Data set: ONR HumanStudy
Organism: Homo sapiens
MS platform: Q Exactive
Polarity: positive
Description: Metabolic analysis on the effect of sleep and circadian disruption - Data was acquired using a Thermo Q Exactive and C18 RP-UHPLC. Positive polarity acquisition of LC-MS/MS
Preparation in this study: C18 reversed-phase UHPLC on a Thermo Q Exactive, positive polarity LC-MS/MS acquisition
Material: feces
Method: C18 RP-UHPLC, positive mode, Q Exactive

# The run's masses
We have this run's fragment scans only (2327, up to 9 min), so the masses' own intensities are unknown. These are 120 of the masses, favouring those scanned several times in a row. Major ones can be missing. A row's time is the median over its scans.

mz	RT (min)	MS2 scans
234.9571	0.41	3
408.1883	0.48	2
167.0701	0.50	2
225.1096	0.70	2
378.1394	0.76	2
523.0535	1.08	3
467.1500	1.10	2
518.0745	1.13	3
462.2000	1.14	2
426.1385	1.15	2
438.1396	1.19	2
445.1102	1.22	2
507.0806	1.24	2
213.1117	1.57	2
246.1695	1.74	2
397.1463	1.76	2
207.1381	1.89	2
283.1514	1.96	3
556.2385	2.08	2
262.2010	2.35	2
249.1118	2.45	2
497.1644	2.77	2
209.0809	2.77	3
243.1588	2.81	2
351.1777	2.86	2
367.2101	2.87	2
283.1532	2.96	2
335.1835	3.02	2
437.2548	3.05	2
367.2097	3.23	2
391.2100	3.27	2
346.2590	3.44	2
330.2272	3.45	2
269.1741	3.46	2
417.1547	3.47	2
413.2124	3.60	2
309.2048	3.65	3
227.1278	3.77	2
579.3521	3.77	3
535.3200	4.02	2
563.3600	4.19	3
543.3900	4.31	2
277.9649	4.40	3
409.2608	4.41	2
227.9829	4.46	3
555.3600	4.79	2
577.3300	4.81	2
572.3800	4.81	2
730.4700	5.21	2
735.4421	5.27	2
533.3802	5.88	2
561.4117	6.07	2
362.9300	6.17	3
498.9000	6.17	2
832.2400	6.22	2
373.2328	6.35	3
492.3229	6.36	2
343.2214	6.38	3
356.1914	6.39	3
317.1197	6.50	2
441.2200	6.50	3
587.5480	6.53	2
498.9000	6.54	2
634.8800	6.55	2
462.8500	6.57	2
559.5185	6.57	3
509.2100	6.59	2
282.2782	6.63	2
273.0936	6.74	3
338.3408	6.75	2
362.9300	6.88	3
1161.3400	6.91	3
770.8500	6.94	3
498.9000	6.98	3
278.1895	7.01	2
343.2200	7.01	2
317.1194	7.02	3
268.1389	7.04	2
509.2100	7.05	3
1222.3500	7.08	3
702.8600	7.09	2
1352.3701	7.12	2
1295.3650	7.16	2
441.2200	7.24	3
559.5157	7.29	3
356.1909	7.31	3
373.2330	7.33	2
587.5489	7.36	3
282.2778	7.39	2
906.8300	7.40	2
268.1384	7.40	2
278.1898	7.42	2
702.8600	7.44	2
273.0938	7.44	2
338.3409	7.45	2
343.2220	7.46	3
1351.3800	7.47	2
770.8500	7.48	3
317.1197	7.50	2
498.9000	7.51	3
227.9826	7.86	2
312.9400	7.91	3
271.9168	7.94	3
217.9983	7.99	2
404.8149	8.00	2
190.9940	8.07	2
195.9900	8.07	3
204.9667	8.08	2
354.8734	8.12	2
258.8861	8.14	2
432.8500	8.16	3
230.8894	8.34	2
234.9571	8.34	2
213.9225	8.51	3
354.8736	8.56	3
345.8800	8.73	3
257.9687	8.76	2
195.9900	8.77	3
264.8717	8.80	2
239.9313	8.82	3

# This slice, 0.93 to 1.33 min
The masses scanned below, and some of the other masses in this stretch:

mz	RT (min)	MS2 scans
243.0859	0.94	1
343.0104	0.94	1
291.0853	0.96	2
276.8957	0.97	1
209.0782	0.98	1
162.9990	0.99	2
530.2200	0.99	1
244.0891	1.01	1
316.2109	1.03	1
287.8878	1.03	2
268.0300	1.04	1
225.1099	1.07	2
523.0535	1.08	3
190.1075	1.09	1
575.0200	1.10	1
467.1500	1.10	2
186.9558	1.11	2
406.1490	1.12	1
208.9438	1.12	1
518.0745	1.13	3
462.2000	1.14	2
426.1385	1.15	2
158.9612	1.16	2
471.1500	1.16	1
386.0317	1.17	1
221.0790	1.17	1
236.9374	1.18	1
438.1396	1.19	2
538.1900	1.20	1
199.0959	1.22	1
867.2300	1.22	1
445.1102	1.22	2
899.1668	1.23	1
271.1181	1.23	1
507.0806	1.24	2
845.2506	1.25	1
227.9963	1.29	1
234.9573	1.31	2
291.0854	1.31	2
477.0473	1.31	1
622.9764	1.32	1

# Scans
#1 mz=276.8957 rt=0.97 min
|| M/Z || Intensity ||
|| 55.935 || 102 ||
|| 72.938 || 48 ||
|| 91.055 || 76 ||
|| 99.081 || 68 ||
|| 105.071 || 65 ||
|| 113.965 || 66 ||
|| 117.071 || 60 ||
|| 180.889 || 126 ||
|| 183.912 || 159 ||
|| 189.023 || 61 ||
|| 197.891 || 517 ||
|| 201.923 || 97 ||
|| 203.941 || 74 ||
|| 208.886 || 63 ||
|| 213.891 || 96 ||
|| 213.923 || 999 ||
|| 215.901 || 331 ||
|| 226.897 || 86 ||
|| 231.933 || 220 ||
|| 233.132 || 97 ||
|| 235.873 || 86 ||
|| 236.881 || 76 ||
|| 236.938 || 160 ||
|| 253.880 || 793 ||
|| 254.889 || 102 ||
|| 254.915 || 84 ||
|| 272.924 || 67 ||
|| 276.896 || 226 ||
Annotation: Likely inorganic or metal-containing ion. Estimated probability 0.80.

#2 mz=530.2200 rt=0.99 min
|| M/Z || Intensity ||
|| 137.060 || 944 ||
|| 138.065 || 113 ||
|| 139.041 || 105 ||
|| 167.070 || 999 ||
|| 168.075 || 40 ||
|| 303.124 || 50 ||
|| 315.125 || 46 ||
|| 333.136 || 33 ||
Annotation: C24H36NO12+; most likely C24H32O12 as [M+NH4]+. No structure assigned. Estimated probability 0.99.
Annotated peaks: 137.060 C8H9O2+ | 167.070 C9H11O3+ | 303.124 C17H19O5+

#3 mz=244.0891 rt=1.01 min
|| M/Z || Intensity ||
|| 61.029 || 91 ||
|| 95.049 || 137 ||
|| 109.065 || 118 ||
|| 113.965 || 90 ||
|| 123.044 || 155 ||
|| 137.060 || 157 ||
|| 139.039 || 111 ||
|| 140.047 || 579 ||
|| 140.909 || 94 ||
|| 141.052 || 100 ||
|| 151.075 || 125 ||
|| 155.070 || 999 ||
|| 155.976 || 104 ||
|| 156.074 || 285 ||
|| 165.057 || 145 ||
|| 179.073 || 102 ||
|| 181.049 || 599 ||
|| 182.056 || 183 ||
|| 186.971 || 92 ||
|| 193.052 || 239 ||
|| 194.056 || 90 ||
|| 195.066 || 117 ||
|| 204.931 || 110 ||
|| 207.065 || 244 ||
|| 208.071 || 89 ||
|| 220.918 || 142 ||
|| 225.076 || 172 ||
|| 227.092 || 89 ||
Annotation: C11H15O6+; most likely C11H14O6 as [M+H]+. No structure assigned. The selected precursor is its M+1 isotope peak. Estimated probability 0.78.

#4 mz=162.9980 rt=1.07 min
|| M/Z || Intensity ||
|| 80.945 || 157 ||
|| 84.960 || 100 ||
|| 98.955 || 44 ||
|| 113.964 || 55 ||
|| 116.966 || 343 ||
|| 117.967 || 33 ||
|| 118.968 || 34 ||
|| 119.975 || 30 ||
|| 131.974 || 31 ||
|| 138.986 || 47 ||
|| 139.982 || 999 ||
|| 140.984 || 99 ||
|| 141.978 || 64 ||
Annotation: Likely inorganic or metal-containing ion. Estimated probability 0.80.

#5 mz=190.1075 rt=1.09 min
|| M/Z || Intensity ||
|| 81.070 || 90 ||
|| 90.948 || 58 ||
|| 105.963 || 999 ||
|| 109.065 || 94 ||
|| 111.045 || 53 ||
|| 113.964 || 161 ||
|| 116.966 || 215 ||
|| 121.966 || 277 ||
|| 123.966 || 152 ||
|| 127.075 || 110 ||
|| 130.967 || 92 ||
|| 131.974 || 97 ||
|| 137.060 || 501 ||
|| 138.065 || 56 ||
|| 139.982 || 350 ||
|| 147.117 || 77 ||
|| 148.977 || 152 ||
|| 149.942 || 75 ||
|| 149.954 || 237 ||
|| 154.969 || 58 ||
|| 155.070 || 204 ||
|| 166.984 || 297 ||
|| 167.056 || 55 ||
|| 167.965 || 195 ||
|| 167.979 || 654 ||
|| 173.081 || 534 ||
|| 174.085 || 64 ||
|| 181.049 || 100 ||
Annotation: C8H16NO4+; most likely C8H12O4 as [M+NH4]+. No structure assigned. Much of the strong signal is not assigned to this ion.

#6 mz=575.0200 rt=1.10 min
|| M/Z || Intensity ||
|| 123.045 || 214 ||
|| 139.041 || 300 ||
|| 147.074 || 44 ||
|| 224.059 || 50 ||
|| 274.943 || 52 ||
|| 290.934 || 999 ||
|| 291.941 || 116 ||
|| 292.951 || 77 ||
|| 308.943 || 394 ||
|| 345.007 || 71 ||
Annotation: Likely inorganic or metal-containing ion. Estimated probability 0.80.

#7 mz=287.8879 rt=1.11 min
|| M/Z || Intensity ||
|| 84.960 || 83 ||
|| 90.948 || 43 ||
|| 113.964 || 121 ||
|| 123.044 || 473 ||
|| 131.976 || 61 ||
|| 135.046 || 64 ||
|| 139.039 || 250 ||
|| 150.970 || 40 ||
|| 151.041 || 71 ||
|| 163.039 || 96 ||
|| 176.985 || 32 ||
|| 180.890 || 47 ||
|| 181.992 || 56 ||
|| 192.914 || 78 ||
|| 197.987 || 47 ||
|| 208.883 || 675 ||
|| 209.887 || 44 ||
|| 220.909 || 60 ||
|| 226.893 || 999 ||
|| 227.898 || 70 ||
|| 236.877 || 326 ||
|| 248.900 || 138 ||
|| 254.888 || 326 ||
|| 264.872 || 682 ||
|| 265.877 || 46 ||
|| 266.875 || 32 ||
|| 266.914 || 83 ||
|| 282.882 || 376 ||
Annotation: Likely inorganic or metal-containing ion. Estimated probability 0.80.

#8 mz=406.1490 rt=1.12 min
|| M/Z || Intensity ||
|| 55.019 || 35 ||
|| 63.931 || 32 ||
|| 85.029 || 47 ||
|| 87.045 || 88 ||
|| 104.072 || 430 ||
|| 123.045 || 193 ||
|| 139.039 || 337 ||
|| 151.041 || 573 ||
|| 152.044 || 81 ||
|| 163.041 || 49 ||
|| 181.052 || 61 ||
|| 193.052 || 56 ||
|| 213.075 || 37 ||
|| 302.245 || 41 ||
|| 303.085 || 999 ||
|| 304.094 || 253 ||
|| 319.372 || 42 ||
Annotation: C20H24NO8+; most likely C20H23NO8 as [M+H]+. No structure assigned. Estimated probability 0.94.
Annotated peaks: 85.029 C4H5O2+ | 87.045 C4H7O2+ | 104.072 C4H10NO2+ | 123.045 C7H7O2+ | 139.039 C7H7O3+ | 303.085 C16H15O6+
Possible structures for C20H23NO8 [M+H]+ (probability): 0.20 O=C(O)CCCNCc1c(O)cc(O)c2c1OC(c1ccc(O)c(O)c1)C(O)C2 (in silico) | 0.80 none of these

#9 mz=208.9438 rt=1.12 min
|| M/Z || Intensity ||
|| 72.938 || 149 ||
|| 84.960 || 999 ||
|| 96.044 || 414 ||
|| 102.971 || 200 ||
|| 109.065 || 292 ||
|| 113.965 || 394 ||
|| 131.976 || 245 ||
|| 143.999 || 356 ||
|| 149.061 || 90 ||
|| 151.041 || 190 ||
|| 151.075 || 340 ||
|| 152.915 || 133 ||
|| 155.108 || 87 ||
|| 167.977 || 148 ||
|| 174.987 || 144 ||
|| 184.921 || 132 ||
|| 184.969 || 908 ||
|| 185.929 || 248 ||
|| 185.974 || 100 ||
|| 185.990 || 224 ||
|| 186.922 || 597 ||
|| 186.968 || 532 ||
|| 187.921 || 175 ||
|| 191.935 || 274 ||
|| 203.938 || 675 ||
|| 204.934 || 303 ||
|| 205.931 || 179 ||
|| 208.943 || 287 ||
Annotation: Likely inorganic or metal-containing ion. Estimated probability 0.80.

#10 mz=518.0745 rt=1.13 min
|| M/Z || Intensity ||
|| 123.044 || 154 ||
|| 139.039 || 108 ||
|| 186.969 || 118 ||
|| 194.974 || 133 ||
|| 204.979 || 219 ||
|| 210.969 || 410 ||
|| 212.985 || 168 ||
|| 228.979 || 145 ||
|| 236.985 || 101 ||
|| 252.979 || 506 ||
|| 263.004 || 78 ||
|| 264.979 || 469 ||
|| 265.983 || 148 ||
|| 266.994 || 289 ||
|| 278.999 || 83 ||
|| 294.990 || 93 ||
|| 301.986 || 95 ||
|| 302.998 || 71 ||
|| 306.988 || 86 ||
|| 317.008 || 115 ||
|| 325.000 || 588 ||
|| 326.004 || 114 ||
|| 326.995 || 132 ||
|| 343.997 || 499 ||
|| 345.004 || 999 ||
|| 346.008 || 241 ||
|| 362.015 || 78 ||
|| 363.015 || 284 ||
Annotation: Tentative formulas, best first: C23H20NO11S+, score 0.11.

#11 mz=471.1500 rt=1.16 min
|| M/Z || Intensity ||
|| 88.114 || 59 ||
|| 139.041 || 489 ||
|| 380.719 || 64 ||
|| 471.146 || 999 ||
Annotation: Tentative composition C21H27O12+. This ion alone may not settle the call.

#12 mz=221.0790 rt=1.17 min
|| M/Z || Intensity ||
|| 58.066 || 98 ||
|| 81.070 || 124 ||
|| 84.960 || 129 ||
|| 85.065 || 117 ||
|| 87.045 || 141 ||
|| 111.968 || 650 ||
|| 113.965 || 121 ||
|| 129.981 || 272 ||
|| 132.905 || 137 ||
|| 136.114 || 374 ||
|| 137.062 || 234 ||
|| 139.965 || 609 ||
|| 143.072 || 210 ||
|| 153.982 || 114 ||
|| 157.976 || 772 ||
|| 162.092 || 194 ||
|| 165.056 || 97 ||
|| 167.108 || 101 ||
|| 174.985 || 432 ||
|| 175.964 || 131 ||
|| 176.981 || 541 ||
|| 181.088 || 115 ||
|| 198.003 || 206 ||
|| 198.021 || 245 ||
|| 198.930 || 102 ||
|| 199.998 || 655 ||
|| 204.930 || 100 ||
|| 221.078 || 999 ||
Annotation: Tentative composition C10H14NaO4+. This scan alone may not settle the call. Much of the strong signal is not assigned to this ion.

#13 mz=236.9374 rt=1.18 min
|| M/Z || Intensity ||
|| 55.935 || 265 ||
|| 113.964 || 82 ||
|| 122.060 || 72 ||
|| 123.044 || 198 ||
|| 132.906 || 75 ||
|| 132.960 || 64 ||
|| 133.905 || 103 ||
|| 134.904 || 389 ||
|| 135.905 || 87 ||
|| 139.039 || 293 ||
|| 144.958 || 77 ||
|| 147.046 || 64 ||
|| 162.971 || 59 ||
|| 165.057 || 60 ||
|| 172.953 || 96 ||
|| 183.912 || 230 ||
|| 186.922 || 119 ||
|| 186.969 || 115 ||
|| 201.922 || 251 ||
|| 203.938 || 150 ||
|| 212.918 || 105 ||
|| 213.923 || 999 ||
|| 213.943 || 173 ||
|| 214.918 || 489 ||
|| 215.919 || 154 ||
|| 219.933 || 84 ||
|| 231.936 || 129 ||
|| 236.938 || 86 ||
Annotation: Likely inorganic or metal-containing ion. This scan alone may not settle the call. Estimated probability 0.76.

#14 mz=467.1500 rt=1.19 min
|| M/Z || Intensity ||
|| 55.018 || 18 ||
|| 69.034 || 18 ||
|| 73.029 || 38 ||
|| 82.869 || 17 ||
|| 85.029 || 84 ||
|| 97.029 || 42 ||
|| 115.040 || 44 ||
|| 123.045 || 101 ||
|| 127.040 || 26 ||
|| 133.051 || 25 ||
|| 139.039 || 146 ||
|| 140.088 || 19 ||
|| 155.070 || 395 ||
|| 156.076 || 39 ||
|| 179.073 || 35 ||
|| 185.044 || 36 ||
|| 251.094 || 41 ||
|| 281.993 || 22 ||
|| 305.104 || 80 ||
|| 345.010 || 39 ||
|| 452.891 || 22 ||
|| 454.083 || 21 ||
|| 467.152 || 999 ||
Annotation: C20H28NaO11+; most likely C20H28O11 as [M+Na]+. No structure assigned. This ion alone may not settle the call. Estimated probability 0.79.
Annotated peaks: 55.018 C3H3O+ | 69.034 C4H5O+ | 73.029 C3H5O2+ | 85.029 C4H5O2+ | 97.029 C5H5O2+ | 115.040 C5H7O3+ | 123.045 C7H7O2+ | 127.040 C6H7O3+ | 133.051 C5H9O4+ | 139.039 C7H7O3+ | 155.070 C8H11O3+ | 305.104 C16H17O6+ | 467.152 C20H28NaO11+ precursor

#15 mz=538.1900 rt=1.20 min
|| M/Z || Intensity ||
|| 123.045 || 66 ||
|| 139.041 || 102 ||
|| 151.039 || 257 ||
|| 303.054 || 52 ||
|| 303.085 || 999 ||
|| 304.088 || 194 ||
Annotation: Tentative formulas, best first: C25H32NO12+, score 0.23.

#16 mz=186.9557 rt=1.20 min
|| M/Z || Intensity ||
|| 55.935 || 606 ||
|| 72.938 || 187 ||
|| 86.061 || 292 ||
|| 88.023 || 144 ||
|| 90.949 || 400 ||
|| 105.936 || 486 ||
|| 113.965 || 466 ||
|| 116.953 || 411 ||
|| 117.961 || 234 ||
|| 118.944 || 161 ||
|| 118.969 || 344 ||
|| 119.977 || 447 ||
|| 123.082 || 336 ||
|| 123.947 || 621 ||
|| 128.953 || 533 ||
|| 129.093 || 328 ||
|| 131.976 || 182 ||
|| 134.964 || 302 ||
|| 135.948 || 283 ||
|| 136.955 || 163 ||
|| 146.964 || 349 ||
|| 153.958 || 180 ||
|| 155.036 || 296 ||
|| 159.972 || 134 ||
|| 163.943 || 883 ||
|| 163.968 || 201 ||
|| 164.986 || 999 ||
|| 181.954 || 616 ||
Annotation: Likely inorganic or metal-containing ion. Estimated probability 0.80.

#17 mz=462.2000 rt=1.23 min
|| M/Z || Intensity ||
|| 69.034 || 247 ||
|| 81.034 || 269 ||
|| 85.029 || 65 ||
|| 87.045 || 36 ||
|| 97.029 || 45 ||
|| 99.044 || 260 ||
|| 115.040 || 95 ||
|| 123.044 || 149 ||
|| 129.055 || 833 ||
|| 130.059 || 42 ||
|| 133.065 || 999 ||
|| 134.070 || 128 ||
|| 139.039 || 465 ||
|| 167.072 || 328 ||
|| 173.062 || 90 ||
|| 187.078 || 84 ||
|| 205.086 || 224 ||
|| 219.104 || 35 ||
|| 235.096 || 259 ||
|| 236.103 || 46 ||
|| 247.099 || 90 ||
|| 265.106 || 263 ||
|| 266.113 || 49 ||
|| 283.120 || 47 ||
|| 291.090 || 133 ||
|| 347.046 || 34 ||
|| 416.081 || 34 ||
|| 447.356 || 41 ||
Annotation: Tentative composition C20H32NO11+. Estimated probability 0.81.
Annotated peaks: 69.034 C4H5O+ | 81.034 C5H5O+ | 85.029 C4H5O2+ | 97.029 C5H5O2+ | 99.044 C5H7O2+ | 115.040 C5H7O3+ | 123.044 C7H7O2+ | 129.055 C6H9O3+ | 133.065 C9H9O+ | 139.039 C7H7O3+ | 205.086 C12H13O3+ | 235.096 C13H15O4+ | 265.106 C14H17O5+ | 291.090 C8H19O11+

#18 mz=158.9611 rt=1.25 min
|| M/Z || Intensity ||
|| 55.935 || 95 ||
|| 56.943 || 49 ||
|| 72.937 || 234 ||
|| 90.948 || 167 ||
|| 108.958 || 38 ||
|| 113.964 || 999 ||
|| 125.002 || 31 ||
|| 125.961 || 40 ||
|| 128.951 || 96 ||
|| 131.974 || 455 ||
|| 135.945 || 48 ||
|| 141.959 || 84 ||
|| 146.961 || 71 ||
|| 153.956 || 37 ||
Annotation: Likely inorganic or metal-containing ion. Estimated probability 0.80.

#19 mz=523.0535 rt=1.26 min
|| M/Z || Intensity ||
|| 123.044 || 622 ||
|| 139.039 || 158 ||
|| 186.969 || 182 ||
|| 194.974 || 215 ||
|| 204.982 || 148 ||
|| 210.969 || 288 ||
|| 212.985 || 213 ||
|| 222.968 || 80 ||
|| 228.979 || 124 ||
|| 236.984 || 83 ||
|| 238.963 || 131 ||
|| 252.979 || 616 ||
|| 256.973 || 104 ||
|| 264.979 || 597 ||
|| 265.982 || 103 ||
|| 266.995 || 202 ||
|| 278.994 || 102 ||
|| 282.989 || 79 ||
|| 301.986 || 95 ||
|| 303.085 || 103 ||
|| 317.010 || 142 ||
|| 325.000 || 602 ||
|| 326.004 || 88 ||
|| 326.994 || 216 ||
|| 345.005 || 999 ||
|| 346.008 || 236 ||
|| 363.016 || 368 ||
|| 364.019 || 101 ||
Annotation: Tentative formulas, best first: C22H19O13S+, score 0.17.

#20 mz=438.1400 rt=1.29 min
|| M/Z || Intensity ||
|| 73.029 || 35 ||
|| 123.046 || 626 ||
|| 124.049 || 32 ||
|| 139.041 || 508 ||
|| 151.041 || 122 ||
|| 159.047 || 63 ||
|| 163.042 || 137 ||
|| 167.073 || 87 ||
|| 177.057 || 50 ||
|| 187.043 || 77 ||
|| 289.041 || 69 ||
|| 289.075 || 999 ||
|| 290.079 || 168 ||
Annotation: The ion is C20H24NO10+. Estimated probability 1.00.

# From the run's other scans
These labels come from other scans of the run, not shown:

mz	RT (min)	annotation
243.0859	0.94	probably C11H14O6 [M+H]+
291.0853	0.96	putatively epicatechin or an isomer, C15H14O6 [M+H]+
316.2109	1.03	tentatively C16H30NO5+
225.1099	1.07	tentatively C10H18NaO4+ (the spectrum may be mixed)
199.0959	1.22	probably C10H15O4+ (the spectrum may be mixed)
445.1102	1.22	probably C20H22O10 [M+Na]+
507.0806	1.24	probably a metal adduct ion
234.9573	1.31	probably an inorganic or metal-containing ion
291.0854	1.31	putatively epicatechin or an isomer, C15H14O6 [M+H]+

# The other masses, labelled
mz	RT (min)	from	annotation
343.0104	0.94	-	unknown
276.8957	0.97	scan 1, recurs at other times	probably an inorganic or metal-containing ion (perhaps background, or a peak's tail)
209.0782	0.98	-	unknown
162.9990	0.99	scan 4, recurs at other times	probably an inorganic or metal-containing ion (perhaps background, or a peak's tail)
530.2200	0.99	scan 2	probably C24H32O12 [M+NH4]+
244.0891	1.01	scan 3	perhaps an isotope peak of C11H15O6+
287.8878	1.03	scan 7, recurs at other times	probably an inorganic or metal-containing ion (perhaps background, or a peak's tail)
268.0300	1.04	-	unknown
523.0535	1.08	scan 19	unknown
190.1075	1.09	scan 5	probably C8H12O4 [M+NH4]+ (the spectrum may be mixed)
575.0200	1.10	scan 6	probably an inorganic or metal-containing ion
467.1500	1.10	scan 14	probably C20H28O11 [M+Na]+
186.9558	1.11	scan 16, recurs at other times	probably an inorganic or metal-containing ion (perhaps background, or a peak's tail)
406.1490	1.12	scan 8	probably C20H23NO8 [M+H]+
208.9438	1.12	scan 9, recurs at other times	probably an inorganic or metal-containing ion (perhaps background, or a peak's tail)
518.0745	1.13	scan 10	unknown
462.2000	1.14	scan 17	tentatively C20H32NO11+
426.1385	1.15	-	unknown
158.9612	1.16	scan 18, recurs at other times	probably an inorganic or metal-containing ion (perhaps background, or a peak's tail)
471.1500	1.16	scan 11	tentatively C21H27O12+
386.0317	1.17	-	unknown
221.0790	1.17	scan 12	tentatively C10H14NaO4+ (the spectrum may be mixed)
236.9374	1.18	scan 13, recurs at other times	probably an inorganic or metal-containing ion (perhaps background, or a peak's tail)
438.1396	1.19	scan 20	C20H24NO10+
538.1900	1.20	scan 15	unknown
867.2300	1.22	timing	probably [2M+Na]+ of the molecule that gives 445.1102 (C20H22O10)
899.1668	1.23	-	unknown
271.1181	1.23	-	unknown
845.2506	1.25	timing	probably [2M+H]+ of the molecule that gives 445.1102 (C20H22O10)
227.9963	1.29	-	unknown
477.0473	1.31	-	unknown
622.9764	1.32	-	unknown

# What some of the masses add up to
- At 1.22 min, 3 masses probably come from one molecule, C20H22O10: 445.1102 [M+Na]+, 845.2506 [2M+H]+ and 867.2300 [2M+Na]+.